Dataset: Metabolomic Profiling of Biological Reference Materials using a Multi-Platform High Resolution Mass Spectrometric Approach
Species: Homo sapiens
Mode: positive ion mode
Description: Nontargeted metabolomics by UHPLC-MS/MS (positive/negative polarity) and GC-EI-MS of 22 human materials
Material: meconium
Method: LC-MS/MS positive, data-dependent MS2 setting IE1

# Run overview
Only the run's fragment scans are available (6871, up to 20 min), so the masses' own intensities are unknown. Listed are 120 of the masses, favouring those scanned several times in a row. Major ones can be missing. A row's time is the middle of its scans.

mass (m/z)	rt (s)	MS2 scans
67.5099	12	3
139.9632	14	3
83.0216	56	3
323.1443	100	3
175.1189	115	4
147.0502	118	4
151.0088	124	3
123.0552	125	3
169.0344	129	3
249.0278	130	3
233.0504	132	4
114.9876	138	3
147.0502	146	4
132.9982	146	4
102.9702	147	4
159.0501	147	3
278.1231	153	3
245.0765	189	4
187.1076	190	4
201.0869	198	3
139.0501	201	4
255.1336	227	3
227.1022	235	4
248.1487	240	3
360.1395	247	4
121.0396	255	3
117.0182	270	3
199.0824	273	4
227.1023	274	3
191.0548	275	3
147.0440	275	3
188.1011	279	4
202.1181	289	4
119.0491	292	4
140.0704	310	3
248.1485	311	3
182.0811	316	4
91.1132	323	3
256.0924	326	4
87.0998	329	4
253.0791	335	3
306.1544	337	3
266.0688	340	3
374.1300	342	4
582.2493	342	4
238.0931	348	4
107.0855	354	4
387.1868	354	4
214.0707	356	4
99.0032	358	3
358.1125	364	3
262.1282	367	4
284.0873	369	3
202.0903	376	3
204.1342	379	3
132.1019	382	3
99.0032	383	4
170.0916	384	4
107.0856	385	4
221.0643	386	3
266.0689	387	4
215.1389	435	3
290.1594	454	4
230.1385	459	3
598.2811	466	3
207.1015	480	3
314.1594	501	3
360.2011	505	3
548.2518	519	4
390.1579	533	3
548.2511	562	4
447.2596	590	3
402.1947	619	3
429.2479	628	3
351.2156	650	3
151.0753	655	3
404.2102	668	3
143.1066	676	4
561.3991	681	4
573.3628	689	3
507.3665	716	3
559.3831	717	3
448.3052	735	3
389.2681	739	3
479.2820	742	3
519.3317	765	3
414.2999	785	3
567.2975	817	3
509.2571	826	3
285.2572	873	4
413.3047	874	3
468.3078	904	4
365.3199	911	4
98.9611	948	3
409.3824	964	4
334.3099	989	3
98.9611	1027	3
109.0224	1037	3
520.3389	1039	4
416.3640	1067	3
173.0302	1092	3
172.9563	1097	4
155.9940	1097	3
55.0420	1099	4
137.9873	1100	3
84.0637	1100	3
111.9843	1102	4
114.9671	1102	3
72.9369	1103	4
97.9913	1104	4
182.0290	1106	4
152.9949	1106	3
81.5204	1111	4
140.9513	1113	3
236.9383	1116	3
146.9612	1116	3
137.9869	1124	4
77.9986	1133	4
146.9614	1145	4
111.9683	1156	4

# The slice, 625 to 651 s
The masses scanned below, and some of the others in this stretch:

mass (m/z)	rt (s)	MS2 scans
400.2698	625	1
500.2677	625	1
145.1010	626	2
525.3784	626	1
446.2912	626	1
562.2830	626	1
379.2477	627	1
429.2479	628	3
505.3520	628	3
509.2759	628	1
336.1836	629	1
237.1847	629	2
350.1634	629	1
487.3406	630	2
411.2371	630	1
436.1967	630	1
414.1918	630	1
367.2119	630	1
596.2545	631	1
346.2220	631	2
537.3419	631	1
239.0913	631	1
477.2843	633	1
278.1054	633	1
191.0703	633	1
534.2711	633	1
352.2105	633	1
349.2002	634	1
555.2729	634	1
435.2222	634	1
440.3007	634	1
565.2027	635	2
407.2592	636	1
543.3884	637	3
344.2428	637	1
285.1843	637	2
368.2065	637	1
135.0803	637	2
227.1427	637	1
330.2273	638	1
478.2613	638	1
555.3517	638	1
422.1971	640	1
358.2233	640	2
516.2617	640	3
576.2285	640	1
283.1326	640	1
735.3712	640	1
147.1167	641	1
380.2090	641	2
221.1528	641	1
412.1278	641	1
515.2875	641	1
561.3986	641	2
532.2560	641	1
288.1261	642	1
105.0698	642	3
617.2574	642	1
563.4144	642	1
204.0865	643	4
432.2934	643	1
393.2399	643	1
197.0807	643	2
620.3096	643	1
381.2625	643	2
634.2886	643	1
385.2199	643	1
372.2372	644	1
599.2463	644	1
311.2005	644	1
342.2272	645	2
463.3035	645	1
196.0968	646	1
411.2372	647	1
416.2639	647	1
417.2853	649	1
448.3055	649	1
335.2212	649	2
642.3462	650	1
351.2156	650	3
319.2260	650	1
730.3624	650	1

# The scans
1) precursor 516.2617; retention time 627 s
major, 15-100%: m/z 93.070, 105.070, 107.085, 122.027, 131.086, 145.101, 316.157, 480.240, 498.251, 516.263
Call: The ion is C25H42NO8S+.
Annotated peaks: 93.070 C7H9+; 105.070 C8H9+; 107.085 C8H11+; 122.027 C3H8NO2S+; 131.086 C10H11+; 145.101 C11H13+; 316.157 C15H26NO4S+; 480.240 C25H38NO6S+ (2 H2O lost); 498.251 C25H40NO7S+ (H2O lost); 516.263 C25H42NO8S+ (precursor)

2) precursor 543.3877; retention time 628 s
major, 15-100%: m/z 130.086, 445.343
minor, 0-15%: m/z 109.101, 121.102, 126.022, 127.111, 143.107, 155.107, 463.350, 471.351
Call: C30H55O8+; most likely C30H54O8 as [M+H]+. No structure assigned. Much of the strong signal is not assigned to this ion.

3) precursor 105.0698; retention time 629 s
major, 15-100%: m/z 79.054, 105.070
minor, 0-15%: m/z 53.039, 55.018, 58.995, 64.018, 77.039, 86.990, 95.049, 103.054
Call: The ion is C8H9+.

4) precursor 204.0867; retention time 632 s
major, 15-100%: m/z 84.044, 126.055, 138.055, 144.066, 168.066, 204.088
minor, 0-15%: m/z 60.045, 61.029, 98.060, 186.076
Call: The ion is C8H14NO5+. Likely class: Organooxygen compounds.
Annotated peaks: 84.044 C4H6NO+; 98.060 C5H8NO+; 126.055 C6H8NO2+ (C2H6O3 lost); 138.055 C7H8NO2+; 144.066 C6H10NO3+ (C2H4O2 lost); 168.066 C8H10NO3+ (2 H2O lost); 186.076 C8H12NO4+ (H2O lost); 204.088 C8H14NO5+ (precursor)

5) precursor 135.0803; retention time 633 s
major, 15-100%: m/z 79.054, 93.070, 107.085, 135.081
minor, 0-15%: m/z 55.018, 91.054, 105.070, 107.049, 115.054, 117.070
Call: The ion is C9H11O+.
Annotated peaks: 55.018 C3H3O+ (C6H8 lost); 79.054 C6H7+ (C3H4O lost); 91.054 C7H7+ (C2H4O lost); 93.070 C7H9+ (C2H2O lost); 105.070 C8H9+ (CH2O lost); 107.049 C7H7O+ (C2H4 lost); 107.085 C8H11+ (CO lost); 117.070 C9H9+ (H2O lost); 135.081 C9H11O+ (precursor)

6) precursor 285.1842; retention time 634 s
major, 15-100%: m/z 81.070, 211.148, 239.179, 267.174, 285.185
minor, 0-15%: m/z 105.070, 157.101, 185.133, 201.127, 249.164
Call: The ion is C19H25O2+.
Annotated peaks: 81.070 C6H9+; 105.070 C8H9+; 157.101 C12H13+; 185.133 C14H17+; 201.127 C14H17O+ (C5H8O lost); 211.148 C16H19+ (C3H6O2 lost); 239.179 C18H23+ (CH2O2 lost); 249.164 C19H21+ (2 H2O lost); 267.174 C19H23O+ (H2O lost); 285.185 C19H25O2+ (precursor)

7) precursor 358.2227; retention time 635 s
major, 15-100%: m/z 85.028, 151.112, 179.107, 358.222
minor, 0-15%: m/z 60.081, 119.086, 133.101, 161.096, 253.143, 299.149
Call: [M+H]+ of CAR 11:2;O2, C18H31NO6 (rule-based lipid annotation). The places of the oxygens and of any double bond are not determined.
Annotated peaks: 60.081 C3H10N+; 85.028 C4H5O2+; 119.086 C9H11+; 133.101 C10H13+; 151.112 C10H15O+; 161.096 C11H13O+; 179.107 C11H15O2+; 253.143 C14H21O4+; 299.149 C15H23O6+ (C3H9N lost); 358.222 C18H32NO6+ (precursor)

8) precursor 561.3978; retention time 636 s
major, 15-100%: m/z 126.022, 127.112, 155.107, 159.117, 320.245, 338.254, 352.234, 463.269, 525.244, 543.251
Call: By mass alone: 159.117 C12H15+, 155.107 C9H15O2+, 127.112 C8H15O+.

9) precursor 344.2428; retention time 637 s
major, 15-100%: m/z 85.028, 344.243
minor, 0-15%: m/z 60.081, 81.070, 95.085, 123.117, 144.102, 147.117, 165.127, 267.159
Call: Lipid: CAR 11:1;O (C18H33NO5, [M+H]+).
Annotated peaks: 60.081 C3H10N+; 81.070 C6H9+; 85.028 C4H5O2+; 95.085 C7H11+; 123.117 C9H15+; 144.102 C7H14NO2+; 147.117 C11H15+; 165.127 C11H17O+; 267.159 C15H23O4+; 344.243 C18H34NO5+ (precursor)

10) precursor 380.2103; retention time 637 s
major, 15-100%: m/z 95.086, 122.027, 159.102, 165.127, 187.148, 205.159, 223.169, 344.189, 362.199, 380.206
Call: C17H34NO6S+; most likely C17H33NO6S as [M+H]+. No structure assigned. Likely class: Carboxylic acids and derivatives.
Annotated peaks: 95.086 C7H11+; 122.027 C3H8NO2S+; 159.102 C8H15O3+; 165.127 C11H17O+; 187.148 C14H19+; 205.159 C14H21O+; 223.169 C14H23O2+; 344.189 C17H30NO4S+ (2 H2O lost); 362.199 C17H32NO5S+ (H2O lost); 380.206 C17H34NO6S+ (precursor)

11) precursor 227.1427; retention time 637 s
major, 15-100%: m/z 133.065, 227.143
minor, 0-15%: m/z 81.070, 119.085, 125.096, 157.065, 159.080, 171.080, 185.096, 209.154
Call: The ion is C16H19O+.
Annotated peaks: 81.070 C6H9+; 119.085 C9H11+; 125.096 C8H13O+; 133.065 C9H9O+ (C7H10 lost); 157.065 C11H9O+ (C5H10 lost); 159.080 C11H11O+ (C5H8 lost); 171.080 C12H11O+ (C4H8 lost); 185.096 C13H13O+ (C3H6 lost); 227.143 C16H19O+ (precursor)

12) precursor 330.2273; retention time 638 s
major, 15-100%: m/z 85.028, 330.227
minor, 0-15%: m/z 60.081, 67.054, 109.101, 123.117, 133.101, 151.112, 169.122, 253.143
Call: acylcarnitine; CAR 10:1;O; C17H31NO5; [M+H]+. Only the carbons, unsaturation and extra oxygens of the chain are known.
Annotated peaks: 60.081 C3H10N+; 67.054 C5H7+; 85.028 C4H5O2+; 109.101 C8H13+; 123.117 C9H15+; 133.101 C10H13+; 151.112 C10H15O+; 169.122 C10H17O2+; 253.143 C14H21O4+; 330.227 C17H32NO5+ (precursor)

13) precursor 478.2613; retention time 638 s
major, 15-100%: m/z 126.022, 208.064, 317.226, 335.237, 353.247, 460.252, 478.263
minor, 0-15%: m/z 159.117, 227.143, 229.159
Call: The ion is C26H40NO5S+. Likely class: Steroids and steroid derivatives. May be an in-source fragment.
Annotated peaks: 126.022 C2H8NO3S+; 159.117 C12H15+; 208.064 C7H14NO4S+; 227.143 C16H19O+; 229.159 C16H21O+; 317.226 C24H29+; 335.237 C24H31O+; 353.247 C24H33O2+; 460.252 C26H38NO4S+ (H2O lost); 478.263 C26H40NO5S+ (precursor)

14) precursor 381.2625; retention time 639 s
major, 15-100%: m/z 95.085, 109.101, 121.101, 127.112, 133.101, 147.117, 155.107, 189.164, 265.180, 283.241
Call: C22H37O5+; most likely C22H36O5 as [M+H]+. No structure assigned.
Annotated peaks: 95.085 C7H11+; 109.101 C8H13+; 121.101 C9H13+; 127.112 C8H15O+; 133.101 C10H13+; 147.117 C11H15+; 155.107 C9H15O2+; 189.164 C14H21+; 265.180 C16H25O3+

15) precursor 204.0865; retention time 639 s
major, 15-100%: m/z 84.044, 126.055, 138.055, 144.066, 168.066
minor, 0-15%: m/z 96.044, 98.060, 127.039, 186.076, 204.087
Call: The ion is C8H14NO5+. Likely class: Organooxygen compounds.
Annotated peaks: 84.044 C4H6NO+; 98.060 C5H8NO+; 126.055 C6H8NO2+ (C2H6O3 lost); 138.055 C7H8NO2+; 144.066 C6H10NO3+ (C2H4O2 lost); 168.066 C8H10NO3+ (2 H2O lost); 186.076 C8H12NO4+ (H2O lost); 204.087 C8H14NO5+ (precursor)

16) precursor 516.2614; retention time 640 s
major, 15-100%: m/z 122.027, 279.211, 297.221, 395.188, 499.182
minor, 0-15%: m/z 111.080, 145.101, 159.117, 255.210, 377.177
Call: C25H42NO8S+; most likely C25H41NO8S as [M+H]+. No structure assigned. A better scan would help confirm this.
Annotated peaks: 111.080 C7H11O+; 122.027 C3H8NO2S+; 145.101 C11H13+; 159.117 C12H15+; 255.210 C19H27+; 279.211 C21H27+; 297.221 C21H29O+; 395.188 C21H31O5S+

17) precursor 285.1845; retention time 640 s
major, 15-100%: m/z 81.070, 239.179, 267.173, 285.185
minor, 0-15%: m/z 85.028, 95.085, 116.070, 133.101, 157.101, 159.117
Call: The ion is C19H25O2+.
Annotated peaks: 81.070 C6H9+; 85.028 C4H5O2+; 95.085 C7H11+; 133.101 C10H13+; 157.101 C12H13+; 159.117 C12H15+; 239.179 C18H23+ (CH2O2 lost); 285.185 C19H25O2+ (precursor)

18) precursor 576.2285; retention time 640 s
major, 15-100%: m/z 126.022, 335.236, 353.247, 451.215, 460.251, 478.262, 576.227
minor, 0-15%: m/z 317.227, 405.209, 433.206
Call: The ion is C26H42NO9S2+. Likely class: Steroids and steroid derivatives.
Annotated peaks: 126.022 C2H8NO3S+; 317.227 C24H29+; 335.236 C24H31O+; 353.247 C24H33O2+; 405.209 C23H33O4S+; 433.206 C24H33O5S+; 451.215 C24H35O6S+; 478.262 C26H40NO5S+ (H2O4S lost); 576.227 C26H42NO9S2+ (precursor)

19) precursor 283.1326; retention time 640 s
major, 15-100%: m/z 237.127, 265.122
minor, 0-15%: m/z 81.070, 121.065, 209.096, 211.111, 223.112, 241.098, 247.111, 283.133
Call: C18H19O3+; most likely C18H18O3 as [M+H]+. No structure assigned.
Ranked candidates for C18H18O3 [M+H]+: 0.16 Cc1ccc2c3c1OC1C(=O)C=CC4(O)C(CCCC314)C2; 0.08 7-(2H-chromen-3-yl)-3-methylocta-2,4,6-trienoic acid, CC(C=CC=C(C)C1=Cc2ccccc2OC1)=CC(=O)O; 0.04 C=CC1=C(C)C(=O)C=C2c3ccc(O)c(C)c3CCC21O; 0.72 other
Annotated peaks: 237.127 C17H17O+ (CH2O2 lost); 247.111 C18H15O+ (2 H2O lost); 265.122 C18H17O2+ (H2O lost); 283.133 C18H19O3+ (precursor)

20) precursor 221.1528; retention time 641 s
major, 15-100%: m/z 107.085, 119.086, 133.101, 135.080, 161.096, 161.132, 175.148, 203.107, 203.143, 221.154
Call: The ion is C14H21O2+.
Annotated peaks: 107.085 C8H11+; 119.086 C9H11+; 133.101 C10H13+ (C4H8O2 lost); 135.080 C9H11O+ (C5H10O lost); 161.096 C11H13O+ (C3H8O lost); 161.132 C12H17+ (C2H4O2 lost); 175.148 C13H19+ (CH2O2 lost); 203.143 C14H19O+ (H2O lost); 221.154 C14H21O2+ (precursor)

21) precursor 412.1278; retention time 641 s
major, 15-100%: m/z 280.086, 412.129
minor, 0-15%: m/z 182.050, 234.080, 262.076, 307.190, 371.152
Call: C16H22N5O6S+; most likely C16H21N5O6S as [M+H]+. No structure assigned.
Ranked candidates for C16H21N5O6S [M+H]+: 0.15 CSc1nc(NCC=C(C)C(=O)O)c2ncn(C3OC(CO)C(O)C3O)c2n1 (in silico); 0.85 other
Annotated peaks: 262.076 C11H12N5OS+; 280.086 C11H14N5O2S+; 412.129 C16H22N5O6S+ (precursor)

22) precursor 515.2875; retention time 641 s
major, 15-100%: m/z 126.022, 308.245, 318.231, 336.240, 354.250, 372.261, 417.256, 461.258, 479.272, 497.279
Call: Unknown.

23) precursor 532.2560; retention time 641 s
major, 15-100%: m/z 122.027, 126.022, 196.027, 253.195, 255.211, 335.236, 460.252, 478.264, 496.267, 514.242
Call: No confident match or formula.

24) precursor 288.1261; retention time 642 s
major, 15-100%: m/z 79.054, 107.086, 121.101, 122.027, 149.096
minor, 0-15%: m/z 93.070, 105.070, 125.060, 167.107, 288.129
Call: C13H22NO4S+; most likely C13H21NO4S as [M+H]+. No structure assigned. Likely class: Carboxylic acids and derivatives.
Annotated peaks: 79.054 C6H7+; 93.070 C7H9+; 105.070 C8H9+; 107.086 C8H11+; 121.101 C9H13+; 122.027 C3H8NO2S+; 125.060 C7H9O2+; 149.096 C10H13O+; 167.107 C10H15O2+; 288.129 C13H22NO4S+ (precursor)

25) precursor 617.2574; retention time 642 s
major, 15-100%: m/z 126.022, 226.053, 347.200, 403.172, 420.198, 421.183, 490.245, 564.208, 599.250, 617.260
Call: Unknown.

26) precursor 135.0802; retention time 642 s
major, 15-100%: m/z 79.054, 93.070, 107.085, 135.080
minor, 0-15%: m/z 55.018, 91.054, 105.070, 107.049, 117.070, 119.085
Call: The ion is C9H11O+.
Annotated peaks: 55.018 C3H3O+ (C6H8 lost); 79.054 C6H7+ (C3H4O lost); 91.054 C7H7+ (C2H4O lost); 93.070 C7H9+ (C2H2O lost); 105.070 C8H9+ (CH2O lost); 107.049 C7H7O+ (C2H4 lost); 107.085 C8H11+ (CO lost); 117.070 C9H9+ (H2O lost); 135.080 C9H11O+ (precursor)

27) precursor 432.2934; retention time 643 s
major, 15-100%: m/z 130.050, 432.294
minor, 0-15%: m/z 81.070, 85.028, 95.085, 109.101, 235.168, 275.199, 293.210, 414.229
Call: By mass alone: 130.050 C5H8NO3+, 109.101 C8H13+, 95.085 C7H11+, 85.028 C4H5O2+, 81.070 C6H9+.

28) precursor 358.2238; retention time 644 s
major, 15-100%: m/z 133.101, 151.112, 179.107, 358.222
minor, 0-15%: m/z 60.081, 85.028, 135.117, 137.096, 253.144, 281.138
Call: Likely the lipid CAR 11:2;O2 (C18H31NO6, [M+H]+).
Annotated peaks: 60.081 C3H10N+; 85.028 C4H5O2+; 133.101 C10H13+; 135.117 C10H15+; 137.096 C9H13O+; 151.112 C10H15O+; 179.107 C11H15O2+; 253.144 C14H21O4+; 281.138 C15H21O5+; 358.222 C18H32NO6+ (precursor)

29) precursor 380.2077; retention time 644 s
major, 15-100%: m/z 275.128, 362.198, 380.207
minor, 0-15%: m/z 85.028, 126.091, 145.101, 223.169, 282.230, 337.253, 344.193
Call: Precursor loses H2O to 362.198, H3PO4 to 282.230. By mass alone: 145.101 C11H13+, 126.091 C7H12NO+, 85.028 C4H5O2+.

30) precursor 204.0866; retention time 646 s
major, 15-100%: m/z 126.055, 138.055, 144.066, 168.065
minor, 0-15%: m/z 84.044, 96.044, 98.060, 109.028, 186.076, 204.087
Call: The ion is C8H14NO5+. Likely class: Organooxygen compounds. May be an in-source fragment.
Annotated peaks: 84.044 C4H6NO+; 96.044 C5H6NO+; 98.060 C5H8NO+; 126.055 C6H8NO2+ (C2H6O3 lost); 138.055 C7H8NO2+; 144.066 C6H10NO3+ (C2H4O2 lost); 168.065 C8H10NO3+ (2 H2O lost); 186.076 C8H12NO4+ (H2O lost); 204.087 C8H14NO5+ (precursor)

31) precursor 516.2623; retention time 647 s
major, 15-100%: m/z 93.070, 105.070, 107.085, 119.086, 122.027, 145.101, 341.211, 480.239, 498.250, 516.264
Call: C25H42NO8S+; most likely C25H41NO8S as [M+H]+. No structure assigned.
Annotated peaks: 93.070 C7H9+; 105.070 C8H9+; 107.085 C8H11+; 119.086 C9H11+; 122.027 C3H8NO2S+; 145.101 C11H13+; 341.211 C22H29O3+; 498.250 C25H40NO7S+ (H2O lost); 516.264 C25H42NO8S+ (precursor)

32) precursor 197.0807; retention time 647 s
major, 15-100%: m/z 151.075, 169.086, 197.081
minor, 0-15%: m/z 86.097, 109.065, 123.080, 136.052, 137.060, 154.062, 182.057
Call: The ion is C10H13O4+.
Annotated peaks: 109.065 C7H9O+ (C3H4O3 lost); 123.080 C8H11O+ (C2H2O3 lost); 136.052 C8H8O2+•; 137.060 C8H9O2+ (C2H4O2 lost); 151.075 C9H11O2+ (CH2O2 lost); 154.062 C8H10O3+•; 169.086 C9H13O3+ (CO lost); 182.057 C9H10O4+•; 197.081 C10H13O4+ (precursor)

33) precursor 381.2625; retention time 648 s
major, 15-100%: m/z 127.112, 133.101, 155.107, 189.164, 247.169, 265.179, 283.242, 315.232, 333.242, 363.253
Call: Tentative composition C22H37O5+.
Annotated peaks: 127.112 C8H15O+; 133.101 C10H13+; 155.107 C9H15O2+; 189.164 C14H21+; 247.169 C16H23O2+; 265.179 C16H25O3+; 283.242 C21H31+; 315.232 C21H31O2+; 333.242 C21H33O3+ (CH4O2 lost); 363.253 C22H35O4+ (H2O lost)

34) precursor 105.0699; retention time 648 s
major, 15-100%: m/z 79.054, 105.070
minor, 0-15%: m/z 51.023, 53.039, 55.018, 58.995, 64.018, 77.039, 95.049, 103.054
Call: The ion is C8H9+.
Annotated peaks: 53.039 C4H5+ (C4H4 lost); 77.039 C6H5+ (C2H4 lost); 79.054 C6H7+ (C2H2 lost); 105.070 C8H9+ (precursor)

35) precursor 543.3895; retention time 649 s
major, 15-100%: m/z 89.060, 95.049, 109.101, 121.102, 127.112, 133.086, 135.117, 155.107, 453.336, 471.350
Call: C30H55O8+; most likely C30H54O8 as [M+H]+. No structure assigned. A better scan would help confirm this.
Annotated peaks: 95.049 C6H7O+; 109.101 C8H13+; 121.102 C9H13+; 127.112 C8H15O+; 135.117 C10H15+; 155.107 C9H15O2+; 453.336 C30H45O3+

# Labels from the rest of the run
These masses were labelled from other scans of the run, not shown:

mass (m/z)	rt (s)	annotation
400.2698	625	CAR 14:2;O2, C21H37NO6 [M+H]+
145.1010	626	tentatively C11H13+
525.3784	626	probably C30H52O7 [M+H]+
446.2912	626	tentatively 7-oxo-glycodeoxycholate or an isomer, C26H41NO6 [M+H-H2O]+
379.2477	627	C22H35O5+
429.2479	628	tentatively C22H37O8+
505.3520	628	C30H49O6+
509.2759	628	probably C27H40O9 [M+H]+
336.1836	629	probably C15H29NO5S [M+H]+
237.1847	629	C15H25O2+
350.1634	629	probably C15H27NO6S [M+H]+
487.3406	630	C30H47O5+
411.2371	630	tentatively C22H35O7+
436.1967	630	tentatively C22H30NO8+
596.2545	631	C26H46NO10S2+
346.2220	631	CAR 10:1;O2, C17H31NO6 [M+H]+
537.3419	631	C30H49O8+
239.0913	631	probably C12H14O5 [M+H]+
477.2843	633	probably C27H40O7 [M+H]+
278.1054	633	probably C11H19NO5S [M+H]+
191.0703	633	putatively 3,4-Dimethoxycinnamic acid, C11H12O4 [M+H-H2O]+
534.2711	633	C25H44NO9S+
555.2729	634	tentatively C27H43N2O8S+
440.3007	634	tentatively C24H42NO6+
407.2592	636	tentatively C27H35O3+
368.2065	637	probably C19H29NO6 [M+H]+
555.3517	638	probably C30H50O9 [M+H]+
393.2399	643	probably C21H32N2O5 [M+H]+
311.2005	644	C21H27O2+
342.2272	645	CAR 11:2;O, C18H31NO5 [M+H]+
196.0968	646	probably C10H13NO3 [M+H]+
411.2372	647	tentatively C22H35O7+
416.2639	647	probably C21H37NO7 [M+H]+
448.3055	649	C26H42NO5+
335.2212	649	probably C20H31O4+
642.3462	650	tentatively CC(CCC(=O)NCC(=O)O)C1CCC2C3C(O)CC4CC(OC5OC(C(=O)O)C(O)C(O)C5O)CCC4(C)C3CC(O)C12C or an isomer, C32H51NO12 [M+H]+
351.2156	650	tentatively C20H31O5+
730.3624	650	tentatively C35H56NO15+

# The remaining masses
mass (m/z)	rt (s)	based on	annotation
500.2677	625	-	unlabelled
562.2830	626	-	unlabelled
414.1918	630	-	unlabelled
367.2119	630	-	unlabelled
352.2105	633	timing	probably [M+Na]+ of the molecule that gives 330.2273 (CAR 10:1;O)
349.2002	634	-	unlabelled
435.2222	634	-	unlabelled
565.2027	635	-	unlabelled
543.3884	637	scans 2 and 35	probably C30H54O8 [M+H]+ (the spectrum may be mixed)
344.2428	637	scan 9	CAR 11:1;O, C18H33NO5 [M+H]+
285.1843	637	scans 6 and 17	C19H25O2+
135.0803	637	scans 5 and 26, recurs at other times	C9H11O+ (perhaps background, or a peak's tail)
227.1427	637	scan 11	C16H19O+
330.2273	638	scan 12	CAR 10:1;O, C17H31NO5 [M+H]+
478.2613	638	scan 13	C26H40NO5S+
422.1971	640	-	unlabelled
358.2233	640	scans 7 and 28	CAR 11:2;O2, C18H31NO6 [M+H]+
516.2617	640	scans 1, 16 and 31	probably C25H41NO8S [M+H]+
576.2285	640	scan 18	C26H42NO9S2+
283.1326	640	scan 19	probably C18H18O3 [M+H]+
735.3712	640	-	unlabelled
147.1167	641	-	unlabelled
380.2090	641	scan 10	probably C17H33NO6S [M+H]+
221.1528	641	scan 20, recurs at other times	C14H21O2+ (perhaps background, or a peak's tail)
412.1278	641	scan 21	probably C16H21N5O6S [M+H]+
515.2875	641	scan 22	unlabelled
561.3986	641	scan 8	unlabelled
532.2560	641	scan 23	unlabelled
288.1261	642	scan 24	probably C13H21NO4S [M+H]+
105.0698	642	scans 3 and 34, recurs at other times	probably C8H9+ (perhaps background, or a peak's tail)
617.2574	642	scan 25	unlabelled
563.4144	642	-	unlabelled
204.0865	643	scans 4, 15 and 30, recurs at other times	C8H14NO5+ (perhaps background, or a peak's tail)
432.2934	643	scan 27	unlabelled
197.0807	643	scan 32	C10H13O4+
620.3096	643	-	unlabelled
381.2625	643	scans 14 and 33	probably C22H36O5 [M+H]+
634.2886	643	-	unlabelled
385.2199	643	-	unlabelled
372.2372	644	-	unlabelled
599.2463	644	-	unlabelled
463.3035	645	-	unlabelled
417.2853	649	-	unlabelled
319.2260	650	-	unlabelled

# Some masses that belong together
- At 638 s, 2 masses probably come from one molecule, CAR 10:1;O (C17H31NO5): 330.2273 [M+H]+ and 352.2105 [M+Na]+.